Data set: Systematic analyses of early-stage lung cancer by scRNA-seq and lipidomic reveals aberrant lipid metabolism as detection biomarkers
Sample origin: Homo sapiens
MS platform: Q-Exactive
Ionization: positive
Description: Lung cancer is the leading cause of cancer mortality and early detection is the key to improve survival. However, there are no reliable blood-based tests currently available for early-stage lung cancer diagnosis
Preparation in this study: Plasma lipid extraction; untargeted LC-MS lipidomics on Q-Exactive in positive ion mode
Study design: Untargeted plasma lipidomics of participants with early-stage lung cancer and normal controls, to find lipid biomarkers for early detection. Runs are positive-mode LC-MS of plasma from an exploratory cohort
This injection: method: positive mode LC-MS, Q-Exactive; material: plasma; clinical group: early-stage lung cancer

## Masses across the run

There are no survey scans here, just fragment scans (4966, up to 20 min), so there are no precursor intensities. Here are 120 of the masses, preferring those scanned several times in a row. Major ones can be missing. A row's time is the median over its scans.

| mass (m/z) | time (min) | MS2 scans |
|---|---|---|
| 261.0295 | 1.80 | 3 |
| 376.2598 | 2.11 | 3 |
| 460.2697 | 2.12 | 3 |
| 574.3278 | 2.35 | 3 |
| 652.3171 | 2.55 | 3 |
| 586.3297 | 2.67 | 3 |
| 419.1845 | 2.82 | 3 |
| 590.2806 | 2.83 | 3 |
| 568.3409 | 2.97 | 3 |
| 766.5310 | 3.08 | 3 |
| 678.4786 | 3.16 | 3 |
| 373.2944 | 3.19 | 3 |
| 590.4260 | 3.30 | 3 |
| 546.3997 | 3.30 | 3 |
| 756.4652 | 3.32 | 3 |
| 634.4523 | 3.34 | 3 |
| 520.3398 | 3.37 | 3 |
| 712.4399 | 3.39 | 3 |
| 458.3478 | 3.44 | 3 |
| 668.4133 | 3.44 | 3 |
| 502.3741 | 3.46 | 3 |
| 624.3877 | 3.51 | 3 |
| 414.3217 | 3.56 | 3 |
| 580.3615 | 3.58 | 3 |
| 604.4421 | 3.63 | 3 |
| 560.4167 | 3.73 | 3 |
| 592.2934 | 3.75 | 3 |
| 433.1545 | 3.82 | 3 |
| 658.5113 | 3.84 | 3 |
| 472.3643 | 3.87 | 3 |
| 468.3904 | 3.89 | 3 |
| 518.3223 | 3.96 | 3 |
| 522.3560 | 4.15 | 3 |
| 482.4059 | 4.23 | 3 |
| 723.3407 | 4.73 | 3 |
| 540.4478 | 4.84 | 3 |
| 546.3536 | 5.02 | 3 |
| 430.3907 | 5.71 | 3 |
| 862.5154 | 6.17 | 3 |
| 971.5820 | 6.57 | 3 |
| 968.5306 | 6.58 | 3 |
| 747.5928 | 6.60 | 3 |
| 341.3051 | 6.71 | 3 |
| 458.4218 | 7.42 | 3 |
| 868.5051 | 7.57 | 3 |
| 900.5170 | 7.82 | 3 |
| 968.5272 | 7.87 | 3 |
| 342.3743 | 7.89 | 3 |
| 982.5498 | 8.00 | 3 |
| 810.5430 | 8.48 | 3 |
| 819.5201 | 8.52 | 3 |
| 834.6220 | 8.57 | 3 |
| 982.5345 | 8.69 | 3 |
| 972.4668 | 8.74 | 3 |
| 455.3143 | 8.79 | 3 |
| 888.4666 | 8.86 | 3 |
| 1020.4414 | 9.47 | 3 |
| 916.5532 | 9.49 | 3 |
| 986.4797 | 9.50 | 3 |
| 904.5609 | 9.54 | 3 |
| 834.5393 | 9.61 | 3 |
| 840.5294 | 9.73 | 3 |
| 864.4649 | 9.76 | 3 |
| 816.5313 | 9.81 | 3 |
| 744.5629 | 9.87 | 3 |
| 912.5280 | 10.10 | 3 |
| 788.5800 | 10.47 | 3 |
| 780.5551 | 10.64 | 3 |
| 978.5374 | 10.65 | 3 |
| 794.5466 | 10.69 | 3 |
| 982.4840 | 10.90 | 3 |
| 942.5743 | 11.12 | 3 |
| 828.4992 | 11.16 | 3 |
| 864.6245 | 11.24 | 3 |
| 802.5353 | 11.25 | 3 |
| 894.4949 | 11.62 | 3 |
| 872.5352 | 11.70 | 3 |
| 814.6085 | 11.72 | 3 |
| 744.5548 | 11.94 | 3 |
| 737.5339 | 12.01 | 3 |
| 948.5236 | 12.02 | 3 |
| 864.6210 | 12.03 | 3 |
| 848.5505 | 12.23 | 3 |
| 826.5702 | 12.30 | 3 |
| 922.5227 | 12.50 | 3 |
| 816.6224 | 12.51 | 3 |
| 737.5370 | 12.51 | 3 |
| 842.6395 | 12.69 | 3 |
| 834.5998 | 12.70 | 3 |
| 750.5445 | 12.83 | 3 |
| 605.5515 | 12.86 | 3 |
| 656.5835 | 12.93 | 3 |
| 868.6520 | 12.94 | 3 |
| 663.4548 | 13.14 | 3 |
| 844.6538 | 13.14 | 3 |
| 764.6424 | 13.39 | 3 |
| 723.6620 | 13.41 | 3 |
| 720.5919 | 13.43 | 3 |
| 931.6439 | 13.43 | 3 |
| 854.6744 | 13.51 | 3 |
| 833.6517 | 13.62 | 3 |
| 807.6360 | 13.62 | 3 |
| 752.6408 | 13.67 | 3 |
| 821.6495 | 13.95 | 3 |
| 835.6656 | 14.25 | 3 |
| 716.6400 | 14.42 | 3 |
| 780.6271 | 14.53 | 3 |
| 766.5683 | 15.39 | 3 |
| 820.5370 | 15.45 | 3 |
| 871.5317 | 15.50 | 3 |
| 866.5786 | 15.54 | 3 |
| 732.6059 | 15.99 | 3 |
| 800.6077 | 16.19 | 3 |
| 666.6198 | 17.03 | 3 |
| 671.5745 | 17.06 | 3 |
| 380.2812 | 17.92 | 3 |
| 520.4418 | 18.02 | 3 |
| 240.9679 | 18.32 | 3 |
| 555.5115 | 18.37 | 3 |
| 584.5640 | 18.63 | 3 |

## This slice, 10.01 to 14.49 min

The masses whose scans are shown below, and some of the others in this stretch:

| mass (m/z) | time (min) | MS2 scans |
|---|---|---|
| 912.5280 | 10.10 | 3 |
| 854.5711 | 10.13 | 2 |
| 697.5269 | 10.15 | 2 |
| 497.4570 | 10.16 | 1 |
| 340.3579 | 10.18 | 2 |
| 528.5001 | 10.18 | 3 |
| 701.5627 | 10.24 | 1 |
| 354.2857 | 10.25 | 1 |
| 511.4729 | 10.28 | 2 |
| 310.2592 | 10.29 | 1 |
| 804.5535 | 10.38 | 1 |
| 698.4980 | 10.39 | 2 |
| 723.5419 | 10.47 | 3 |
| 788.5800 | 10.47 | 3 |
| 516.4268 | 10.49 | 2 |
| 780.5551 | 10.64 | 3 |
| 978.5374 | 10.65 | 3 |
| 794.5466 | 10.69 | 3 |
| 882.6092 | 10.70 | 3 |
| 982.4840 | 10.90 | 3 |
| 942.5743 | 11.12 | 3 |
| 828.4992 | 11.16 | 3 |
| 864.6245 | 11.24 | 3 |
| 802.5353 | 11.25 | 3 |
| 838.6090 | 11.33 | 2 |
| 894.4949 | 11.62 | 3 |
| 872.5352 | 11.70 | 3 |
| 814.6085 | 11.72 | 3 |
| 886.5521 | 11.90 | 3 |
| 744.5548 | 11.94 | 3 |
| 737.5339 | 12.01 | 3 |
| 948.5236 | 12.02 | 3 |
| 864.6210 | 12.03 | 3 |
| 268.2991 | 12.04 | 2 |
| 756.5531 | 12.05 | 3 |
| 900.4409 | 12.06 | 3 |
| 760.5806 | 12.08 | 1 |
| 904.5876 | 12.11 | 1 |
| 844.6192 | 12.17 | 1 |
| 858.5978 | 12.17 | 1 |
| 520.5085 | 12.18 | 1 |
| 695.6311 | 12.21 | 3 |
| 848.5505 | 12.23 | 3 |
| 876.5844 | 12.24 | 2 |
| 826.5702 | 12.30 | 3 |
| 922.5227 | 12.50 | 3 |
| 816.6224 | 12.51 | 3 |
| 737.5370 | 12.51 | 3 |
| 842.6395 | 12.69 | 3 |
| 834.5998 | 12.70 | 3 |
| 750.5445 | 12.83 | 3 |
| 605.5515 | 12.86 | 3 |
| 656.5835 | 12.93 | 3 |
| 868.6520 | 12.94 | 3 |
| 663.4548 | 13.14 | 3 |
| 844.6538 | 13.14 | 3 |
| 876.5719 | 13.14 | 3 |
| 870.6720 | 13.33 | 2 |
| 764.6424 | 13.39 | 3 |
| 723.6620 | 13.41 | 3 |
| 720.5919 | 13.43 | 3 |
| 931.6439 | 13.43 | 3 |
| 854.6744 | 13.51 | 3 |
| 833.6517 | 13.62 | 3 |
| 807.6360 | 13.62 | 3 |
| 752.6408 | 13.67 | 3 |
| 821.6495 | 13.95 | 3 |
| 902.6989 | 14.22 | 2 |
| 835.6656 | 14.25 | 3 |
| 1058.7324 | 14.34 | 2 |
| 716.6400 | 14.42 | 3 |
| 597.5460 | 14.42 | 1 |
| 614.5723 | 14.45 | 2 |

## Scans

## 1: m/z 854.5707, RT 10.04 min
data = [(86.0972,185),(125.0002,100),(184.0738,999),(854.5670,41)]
phosphatidylcholine; PC 42:10; C50H80NO8P; [M+H]+.
Fragment ions:
854.5670: precursor
184.0738: C5H15NO4P+
125.0002: C2H6O4P+
86.0972: C5H12N+

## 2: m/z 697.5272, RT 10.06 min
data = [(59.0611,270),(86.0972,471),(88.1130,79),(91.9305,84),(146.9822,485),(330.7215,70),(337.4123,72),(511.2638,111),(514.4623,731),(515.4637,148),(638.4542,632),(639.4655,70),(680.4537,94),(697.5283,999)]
Lipid SM 32:1;O2 (C37H75N2O6P, [M+Na]+); chains and positions are not fixed.
Fragment ions:
697.5283: precursor
638.4542: C34H66NNaO6P+ (loss of C3H9N)
88.1130: C5H14N+
86.0972: C5H12N+
59.0611: C2H7N2+

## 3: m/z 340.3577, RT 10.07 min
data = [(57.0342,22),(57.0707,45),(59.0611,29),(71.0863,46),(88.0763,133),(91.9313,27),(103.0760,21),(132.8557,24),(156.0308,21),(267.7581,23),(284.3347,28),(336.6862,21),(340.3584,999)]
Ion formula C22H46NO+; adduct and structure open.
Fragment ions:
340.3584: precursor
284.3347: C19H42N+ (loss of C3H4O)
88.0763: C4H10NO+
71.0863: C5H11+
57.0707: C4H9+
57.0342: C3H5O+

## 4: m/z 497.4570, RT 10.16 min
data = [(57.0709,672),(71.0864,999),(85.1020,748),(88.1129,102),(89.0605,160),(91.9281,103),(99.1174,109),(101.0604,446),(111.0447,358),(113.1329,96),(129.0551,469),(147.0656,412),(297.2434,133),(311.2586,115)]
Ion formula C31H61O4+; adduct and structure open. Class: Fatty Acyls.
Fragment ions:
311.2586: C19H35O3+
297.2434: C18H33O3+
147.0656: C6H11O4+
129.0551: C6H9O3+
113.1329: C8H17+
111.0447: C6H7O2+
101.0604: C5H9O2+
99.1174: C7H15+
85.1020: C6H13+
71.0864: C5H11+
57.0709: C4H9+

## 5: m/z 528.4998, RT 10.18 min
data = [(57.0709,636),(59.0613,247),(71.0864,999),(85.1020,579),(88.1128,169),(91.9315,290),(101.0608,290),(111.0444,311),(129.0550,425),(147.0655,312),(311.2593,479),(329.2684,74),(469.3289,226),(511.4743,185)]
Likely formula C32H62O4 ([M+NH4]+, ion C32H66NO4+).
Ranked candidates for C32H62O4 [M+NH4]+:
bis(11-methyldodecyl) hexanedioate, CC(C)CCCCCCCCCCOC(=O)CCCCC(=O)OCCCCCCCCCCC(C)C: 23%
ditridecyl hexanedioate, CCCCCCCCCCCCCOC(=O)CCCCC(=O)OCCCCCCCCCCCCC: 6%
bis(3-butylnonyl) hexanedioate, CCCCCCC(CCCC)CCOC(=O)CCCCC(=O)OCCC(CCCC)CCCCCC: 5%
other: 66%
Fragment ions:
511.4743: C32H63O4+ (loss of NH3)
329.2684: C19H37O4+
147.0655: C6H11O4+
129.0550: C6H9O3+
111.0444: C6H7O2+
101.0608: C5H9O2+
85.1020: C6H13+
71.0864: C5H11+
57.0709: C4H9+

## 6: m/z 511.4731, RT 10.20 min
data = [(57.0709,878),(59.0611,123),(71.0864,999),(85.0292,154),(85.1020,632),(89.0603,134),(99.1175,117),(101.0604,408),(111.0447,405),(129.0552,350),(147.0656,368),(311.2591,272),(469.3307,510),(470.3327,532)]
Ion formula C32H63O4+; adduct and structure open. Class: Fatty Acyls.
Fragment ions:
311.2591: C19H35O3+
147.0656: C6H11O4+
129.0552: C6H9O3+
111.0447: C6H7O2+
101.0604: C5H9O2+
99.1175: C7H15+
85.1020: C6H13+
85.0292: C4H5O2+
71.0864: C5H11+
57.0709: C4H9+

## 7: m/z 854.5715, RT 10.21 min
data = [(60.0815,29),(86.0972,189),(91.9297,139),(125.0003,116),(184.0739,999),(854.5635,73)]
PC 42:10, C50H80NO8P, [M+H]+; phosphatidylcholine by its class-specific fragments. Sum composition; the individual chains are not resolved.
Fragment ions:
184.0739: C5H15NO4P+
125.0003: C2H6O4P+
86.0972: C5H12N+

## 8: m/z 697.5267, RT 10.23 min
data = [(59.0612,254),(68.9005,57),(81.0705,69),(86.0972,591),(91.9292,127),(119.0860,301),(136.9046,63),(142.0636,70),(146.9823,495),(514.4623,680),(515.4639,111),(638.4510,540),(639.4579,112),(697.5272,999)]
Lipid SM 32:1;O2 (C37H75N2O6P, [M+Na]+); chains and positions are not fixed.
Fragment ions:
697.5272: precursor
638.4510: C34H66NNaO6P+ (loss of C3H9N)
119.0860: C9H11+
86.0972: C5H12N+
81.0705: C6H9+
59.0612: C2H7N2+

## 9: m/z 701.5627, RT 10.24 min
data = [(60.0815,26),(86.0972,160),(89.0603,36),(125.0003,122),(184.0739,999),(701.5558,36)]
sphingomyelin; SM 34:2;O2; C39H77N2O6P; [M+H]+.
Fragment ions:
701.5558: precursor
184.0739: C5H15NO4P+
86.0972: C5H12N+

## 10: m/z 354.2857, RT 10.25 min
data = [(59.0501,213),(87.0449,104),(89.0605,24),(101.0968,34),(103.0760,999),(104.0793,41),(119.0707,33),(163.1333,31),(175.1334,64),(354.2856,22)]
Likely formula C17H36O6 ([M+NH4]+, ion C17H40NO6+). Class: Organooxygen compounds.
Ranked candidates for C17H36O6 [M+NH4]+:
CCCCOCCOCCOCOCCOCCOCCCC: 42%
other: 58%
Fragment ions:
354.2856: precursor
175.1334: C9H19O3+
103.0760: C5H11O2+
87.0449: C4H7O2+
59.0501: C3H7O+

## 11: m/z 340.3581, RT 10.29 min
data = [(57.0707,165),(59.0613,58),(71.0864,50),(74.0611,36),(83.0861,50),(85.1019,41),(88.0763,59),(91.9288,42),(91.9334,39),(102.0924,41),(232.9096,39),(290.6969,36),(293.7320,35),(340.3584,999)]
Likely formula C22H45NO ([M+H]+, ion C22H46NO+).
Ranked candidates for C22H45NO [M+H]+:
Docosanamide, CCCCCCCCCCCCCCCCCCCCCC(N)=O: 18%
4-octadecylmorpholine, CCCCCCCCCCCCCCCCCCN1CCOCC1: 4%
other: 78%
Fragment ions:
340.3584: precursor
102.0924: C5H12NO+
88.0763: C4H10NO+
85.1019: C6H13+
83.0861: C6H11+
74.0611: C3H8NO+
71.0864: C5H11+
57.0707: C4H9+

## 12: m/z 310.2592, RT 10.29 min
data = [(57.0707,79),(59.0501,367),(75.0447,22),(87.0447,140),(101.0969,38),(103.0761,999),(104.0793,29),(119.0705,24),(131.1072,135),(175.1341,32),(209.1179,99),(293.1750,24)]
Likely formula C15H32O5 ([M+NH4]+, ion C15H36NO5+). Class: Organooxygen compounds.
Ranked candidates for C15H32O5 [M+NH4]+:
CCCCOCCOCCOCOCCOCCCC (in silico): 19%
other: 81%
Fragment ions:
131.1072: C7H15O2+
103.0761: C5H11O2+
87.0447: C4H7O2+
59.0501: C3H7O+
57.0707: C4H9+

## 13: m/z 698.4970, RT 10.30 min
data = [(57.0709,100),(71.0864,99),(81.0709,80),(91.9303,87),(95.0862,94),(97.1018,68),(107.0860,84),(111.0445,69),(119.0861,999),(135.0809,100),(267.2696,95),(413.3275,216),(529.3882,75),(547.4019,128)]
Likely formula C42H64O7 ([M+NH4]+, ion C42H68NO7+).
Ranked candidates for C42H64O7 [M+NH4]+:
CCCCCCCCCCCCCCCCCC(=O)OCC(O)C1OC(c2ccc(C)c(C)c2)OC2COC(c3ccc(C)c(C)c3)OC21: 47%
other: 53%
Fragment ions:
547.4019: C33H55O6+
529.3882: C33H53O5+
413.3275: C24H45O5+
267.2696: C18H35O+
135.0809: C9H11O+
119.0861: C9H11+
111.0445: C6H7O2+
107.0860: C8H11+
97.1018: C7H13+
95.0862: C7H11+
81.0709: C6H9+
71.0864: C5H11+
57.0709: C4H9+

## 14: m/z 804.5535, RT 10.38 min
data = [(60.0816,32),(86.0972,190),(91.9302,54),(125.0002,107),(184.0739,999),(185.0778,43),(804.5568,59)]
[M+H]+ of PC 38:7, C46H78NO8P (rule-based lipid annotation).
Fragment ions:
804.5568: precursor
184.0739: C5H15NO4P+
125.0002: C2H6O4P+
86.0972: C5H12N+

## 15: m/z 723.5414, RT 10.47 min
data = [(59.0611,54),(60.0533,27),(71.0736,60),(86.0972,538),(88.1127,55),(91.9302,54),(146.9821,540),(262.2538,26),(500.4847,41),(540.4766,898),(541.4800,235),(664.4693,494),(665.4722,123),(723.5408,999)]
Likely formula C39H77N2O6P ([M+Na]+, ion C39H77N2NaO6P+). Class: Sphingolipids.
Fragment ions:
723.5408: precursor
664.4693: C36H68NNaO6P+ (loss of C3H9N)
88.1127: C5H14N+
86.0972: C5H12N+
59.0611: C2H7N2+

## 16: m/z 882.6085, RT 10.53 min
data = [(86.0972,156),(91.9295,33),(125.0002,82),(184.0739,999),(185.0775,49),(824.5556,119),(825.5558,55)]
Likely formula C52H84NO8P ([M+H]+, ion C52H85NO8P+). Class: Glycerophospholipids.
Fragment ions:
184.0739: C5H15NO4P+
125.0002: C2H6O4P+
86.0972: C5H12N+

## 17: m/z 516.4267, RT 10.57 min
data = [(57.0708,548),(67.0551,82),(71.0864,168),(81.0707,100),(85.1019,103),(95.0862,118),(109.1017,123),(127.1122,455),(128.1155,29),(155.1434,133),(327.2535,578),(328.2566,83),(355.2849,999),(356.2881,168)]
Likely formula C29H54O6 ([M+NH4]+, ion C29H58NO6+). Class: Glycerolipids.
Fragment ions:
355.2849: C21H39O4+
327.2535: C19H35O4+
155.1434: C10H19O+
127.1122: C8H15O+
109.1017: C8H13+
95.0862: C7H11+
85.1019: C6H13+
81.0707: C6H9+
71.0864: C5H11+
67.0551: C5H7+
57.0708: C4H9+

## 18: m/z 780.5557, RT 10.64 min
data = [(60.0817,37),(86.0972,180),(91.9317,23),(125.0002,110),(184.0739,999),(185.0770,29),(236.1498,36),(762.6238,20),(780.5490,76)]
[M+H]+ of PC 36:5, C44H78NO8P (rule-based lipid annotation).
Fragment ions:
184.0739: C5H15NO4P+
125.0002: C2H6O4P+
86.0972: C5H12N+

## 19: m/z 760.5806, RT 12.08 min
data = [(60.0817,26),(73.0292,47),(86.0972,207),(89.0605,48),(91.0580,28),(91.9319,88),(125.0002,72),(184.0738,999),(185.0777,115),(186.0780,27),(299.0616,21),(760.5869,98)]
Tentative: PC 34:1 (C42H82NO8P, [M+H]+). Belongs to phosphatidylcholine.
Fragment ions:
760.5869: precursor
184.0738: C5H15NO4P+
125.0002: C2H6O4P+
86.0972: C5H12N+

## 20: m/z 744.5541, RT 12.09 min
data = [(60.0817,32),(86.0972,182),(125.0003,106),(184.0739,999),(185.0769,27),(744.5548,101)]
Ion formula C41H79NO8P+; adduct and structure open.
Fragment ions:
744.5548: precursor
184.0739: C5H15NO4P+
125.0003: C2H6O4P+
86.0972: C5H12N+

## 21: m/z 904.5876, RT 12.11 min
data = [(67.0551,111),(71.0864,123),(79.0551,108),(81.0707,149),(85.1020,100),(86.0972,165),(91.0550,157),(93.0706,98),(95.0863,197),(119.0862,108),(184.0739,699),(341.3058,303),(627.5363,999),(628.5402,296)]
Tentative composition C47H87NO13P+.
Fragment ions:
627.5363: C41H71O4+
341.3058: C21H41O3+
184.0739: C5H15NO4P+
119.0862: C9H11+
95.0863: C7H11+
93.0706: C7H9+
91.0550: C7H7+
86.0972: C5H12N+
85.1020: C6H13+
81.0707: C6H9+
79.0551: C6H7+
71.0864: C5H11+
67.0551: C5H7+

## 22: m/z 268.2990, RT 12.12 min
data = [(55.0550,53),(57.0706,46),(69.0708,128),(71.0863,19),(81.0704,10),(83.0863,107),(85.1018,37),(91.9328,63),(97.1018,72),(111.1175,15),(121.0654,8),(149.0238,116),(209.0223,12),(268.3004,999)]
Ion formula C18H38N+; adduct and structure open.
Fragment ions:
268.3004: precursor
111.1175: C8H15+
97.1018: C7H13+
85.1018: C6H13+
83.0863: C6H11+
81.0704: C6H9+
71.0863: C5H11+
69.0708: C5H9+
57.0706: C4H9+
55.0550: C4H7+

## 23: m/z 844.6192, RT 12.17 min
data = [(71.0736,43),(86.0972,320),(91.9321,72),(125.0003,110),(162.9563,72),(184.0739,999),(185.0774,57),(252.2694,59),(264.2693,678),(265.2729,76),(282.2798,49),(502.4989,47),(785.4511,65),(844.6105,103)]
[M+H]+ of PC O-42:8, C50H86NO7P (rule-based lipid annotation).
Fragment ions:
502.4989: C34H64NO+
282.2798: C18H36NO+
264.2693: C18H34N+
252.2694: C17H34N+
184.0739: C5H15NO4P+
125.0003: C2H6O4P+
86.0972: C5H12N+

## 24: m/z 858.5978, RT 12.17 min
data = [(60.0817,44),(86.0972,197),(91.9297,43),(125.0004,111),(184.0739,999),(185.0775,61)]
Fragments are those of a phosphatidylcholine. Mass fits PC 42:8, C50H84NO8P, as [M+H]+.
Fragment ions:
184.0739: C5H15NO4P+
125.0004: C2H6O4P+
86.0972: C5H12N+
60.0817: C3H10N+

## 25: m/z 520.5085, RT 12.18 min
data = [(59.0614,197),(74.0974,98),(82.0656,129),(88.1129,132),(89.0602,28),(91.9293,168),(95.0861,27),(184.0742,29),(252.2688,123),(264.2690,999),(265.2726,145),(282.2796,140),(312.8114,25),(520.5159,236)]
Fragments are those of a ceramide. Mass fits Cer 18:1;O2/16:0, C34H67NO3, as [M+H-H2O]+.
Fragment ions:
520.5159: precursor
282.2796: C18H36NO+
264.2690: C18H34N+
252.2688: C17H34N+
88.1129: C5H14N+
82.0656: C5H8N+
74.0974: C4H12N+

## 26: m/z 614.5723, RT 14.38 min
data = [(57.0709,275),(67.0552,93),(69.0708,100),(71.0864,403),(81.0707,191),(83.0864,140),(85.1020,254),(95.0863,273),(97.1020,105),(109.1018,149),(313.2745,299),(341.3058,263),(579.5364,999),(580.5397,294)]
DG 16:0_18:0, C37H72O5, [M+NH4]+; diacylglycerol by its class-specific fragments.
Fragment ions:
579.5364: C37H71O4+ (loss of H2O + NH3)
341.3058: C21H41O3+
313.2745: C19H37O3+
109.1018: C8H13+
97.1020: C7H13+
95.0863: C7H11+
85.1020: C6H13+
83.0864: C6H11+
81.0707: C6H9+
71.0864: C5H11+
69.0708: C5H9+
67.0552: C5H7+
57.0709: C4H9+

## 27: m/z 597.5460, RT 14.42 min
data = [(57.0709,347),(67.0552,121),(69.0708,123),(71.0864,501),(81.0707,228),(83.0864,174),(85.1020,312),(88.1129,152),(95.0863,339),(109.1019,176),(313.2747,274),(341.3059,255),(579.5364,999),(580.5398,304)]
Comes out with scan 26, and the two masses fit one molecule, C37H72O5, as [M+NH4]+ there and [M+H]+ here. The ion is then C37H73O5+.
Fragment ions:
579.5364: C37H71O4+ (loss of H2O)
341.3059: C21H41O3+
313.2747: C19H37O3+
109.1019: C8H13+
95.0863: C7H11+
85.1020: C6H13+
83.0864: C6H11+
81.0707: C6H9+
71.0864: C5H11+
69.0708: C5H9+
67.0552: C5H7+
57.0709: C4H9+

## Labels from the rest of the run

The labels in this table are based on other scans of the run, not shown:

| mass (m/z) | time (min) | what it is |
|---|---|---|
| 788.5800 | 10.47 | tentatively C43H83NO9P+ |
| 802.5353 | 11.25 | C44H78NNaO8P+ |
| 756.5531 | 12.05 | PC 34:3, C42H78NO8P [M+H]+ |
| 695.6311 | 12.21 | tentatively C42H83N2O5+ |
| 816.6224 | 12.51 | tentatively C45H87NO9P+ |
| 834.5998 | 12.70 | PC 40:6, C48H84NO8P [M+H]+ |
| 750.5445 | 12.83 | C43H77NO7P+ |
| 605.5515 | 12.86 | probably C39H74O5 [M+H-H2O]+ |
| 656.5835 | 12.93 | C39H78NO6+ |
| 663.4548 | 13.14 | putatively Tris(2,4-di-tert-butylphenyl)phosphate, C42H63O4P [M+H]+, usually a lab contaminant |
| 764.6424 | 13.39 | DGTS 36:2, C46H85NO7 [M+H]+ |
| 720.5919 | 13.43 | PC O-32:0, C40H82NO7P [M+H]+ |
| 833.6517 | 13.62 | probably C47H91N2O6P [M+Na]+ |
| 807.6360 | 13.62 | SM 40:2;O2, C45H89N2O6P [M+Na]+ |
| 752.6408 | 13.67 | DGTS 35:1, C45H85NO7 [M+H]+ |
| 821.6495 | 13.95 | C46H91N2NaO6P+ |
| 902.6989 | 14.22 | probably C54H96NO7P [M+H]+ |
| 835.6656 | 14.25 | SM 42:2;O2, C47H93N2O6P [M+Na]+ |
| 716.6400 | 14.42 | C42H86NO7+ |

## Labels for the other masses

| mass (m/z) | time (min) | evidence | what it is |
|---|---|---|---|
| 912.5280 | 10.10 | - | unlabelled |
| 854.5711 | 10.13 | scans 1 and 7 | PC 42:10, C50H80NO8P [M+H]+ |
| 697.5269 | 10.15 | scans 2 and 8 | SM 32:1;O2, C37H75N2O6P [M+Na]+ |
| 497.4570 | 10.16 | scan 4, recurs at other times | C31H61O4+ (perhaps background, or a peak's tail) |
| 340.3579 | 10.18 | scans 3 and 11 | probably C22H45NO [M+H]+ |
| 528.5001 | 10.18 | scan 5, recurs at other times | probably C32H62O4 [M+NH4]+ (perhaps background, or a peak's tail) |
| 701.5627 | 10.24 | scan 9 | SM 34:2;O2, C39H77N2O6P [M+H]+ |
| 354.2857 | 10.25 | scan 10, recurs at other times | probably C17H36O6 [M+NH4]+ (perhaps background, or a peak's tail) |
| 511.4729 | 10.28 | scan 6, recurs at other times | C32H63O4+ (perhaps background, or a peak's tail) |
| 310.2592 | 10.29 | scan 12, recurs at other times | probably C15H32O5 [M+NH4]+ (perhaps background, or a peak's tail) |
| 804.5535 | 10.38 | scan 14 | PC 38:7, C46H78NO8P [M+H]+ |
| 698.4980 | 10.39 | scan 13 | probably C42H64O7 [M+NH4]+ |
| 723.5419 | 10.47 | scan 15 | probably C39H77N2O6P [M+Na]+ |
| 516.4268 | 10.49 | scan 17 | probably C29H54O6 [M+NH4]+ |
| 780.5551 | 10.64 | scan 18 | PC 36:5, C44H78NO8P [M+H]+ |
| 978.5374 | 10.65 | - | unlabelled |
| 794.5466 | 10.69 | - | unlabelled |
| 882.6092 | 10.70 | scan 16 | probably C52H84NO8P [M+H]+ |
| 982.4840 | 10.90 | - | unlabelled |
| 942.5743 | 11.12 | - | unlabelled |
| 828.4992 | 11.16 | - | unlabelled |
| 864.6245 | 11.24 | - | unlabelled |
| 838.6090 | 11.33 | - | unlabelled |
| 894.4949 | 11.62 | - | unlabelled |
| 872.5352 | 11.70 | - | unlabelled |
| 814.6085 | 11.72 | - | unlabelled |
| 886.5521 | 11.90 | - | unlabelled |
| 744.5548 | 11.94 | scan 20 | C41H79NO8P+ |
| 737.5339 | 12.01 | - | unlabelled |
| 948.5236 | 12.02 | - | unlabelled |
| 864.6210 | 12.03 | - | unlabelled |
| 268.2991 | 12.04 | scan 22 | C18H38N+ |
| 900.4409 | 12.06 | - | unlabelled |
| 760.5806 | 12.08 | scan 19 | tentatively PC 34:1 or an isomer, C42H82NO8P [M+H]+ |
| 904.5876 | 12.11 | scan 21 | tentatively C47H87NO13P+ |
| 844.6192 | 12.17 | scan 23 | PC O-42:8, C50H86NO7P [M+H]+ |
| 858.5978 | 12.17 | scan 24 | PC 42:8, C50H84NO8P [M+H]+ |
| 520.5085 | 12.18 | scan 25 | Cer 18:1;O2/16:0, C34H67NO3 [M+H-H2O]+ |
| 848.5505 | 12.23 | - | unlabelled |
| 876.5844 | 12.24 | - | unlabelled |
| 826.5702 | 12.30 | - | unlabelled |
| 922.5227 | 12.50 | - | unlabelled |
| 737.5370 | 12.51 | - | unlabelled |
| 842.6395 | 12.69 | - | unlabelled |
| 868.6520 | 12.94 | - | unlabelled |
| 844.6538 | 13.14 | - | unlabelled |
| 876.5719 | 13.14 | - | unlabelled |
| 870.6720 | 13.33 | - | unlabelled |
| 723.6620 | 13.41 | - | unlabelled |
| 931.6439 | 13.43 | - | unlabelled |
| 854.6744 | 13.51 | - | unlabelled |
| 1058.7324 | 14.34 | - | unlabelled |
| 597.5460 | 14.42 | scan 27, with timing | probably [M+H]+ of the molecule that gives 614.5723 (DG 16:0_18:0) |
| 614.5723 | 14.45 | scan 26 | DG 16:0_18:0, C37H72O5 [M+NH4]+ |

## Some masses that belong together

- At 14.45 min, 2 masses probably come from one molecule, DG 16:0_18:0 (C37H72O5): 614.5723 [M+NH4]+ and 597.5460 [M+H]+.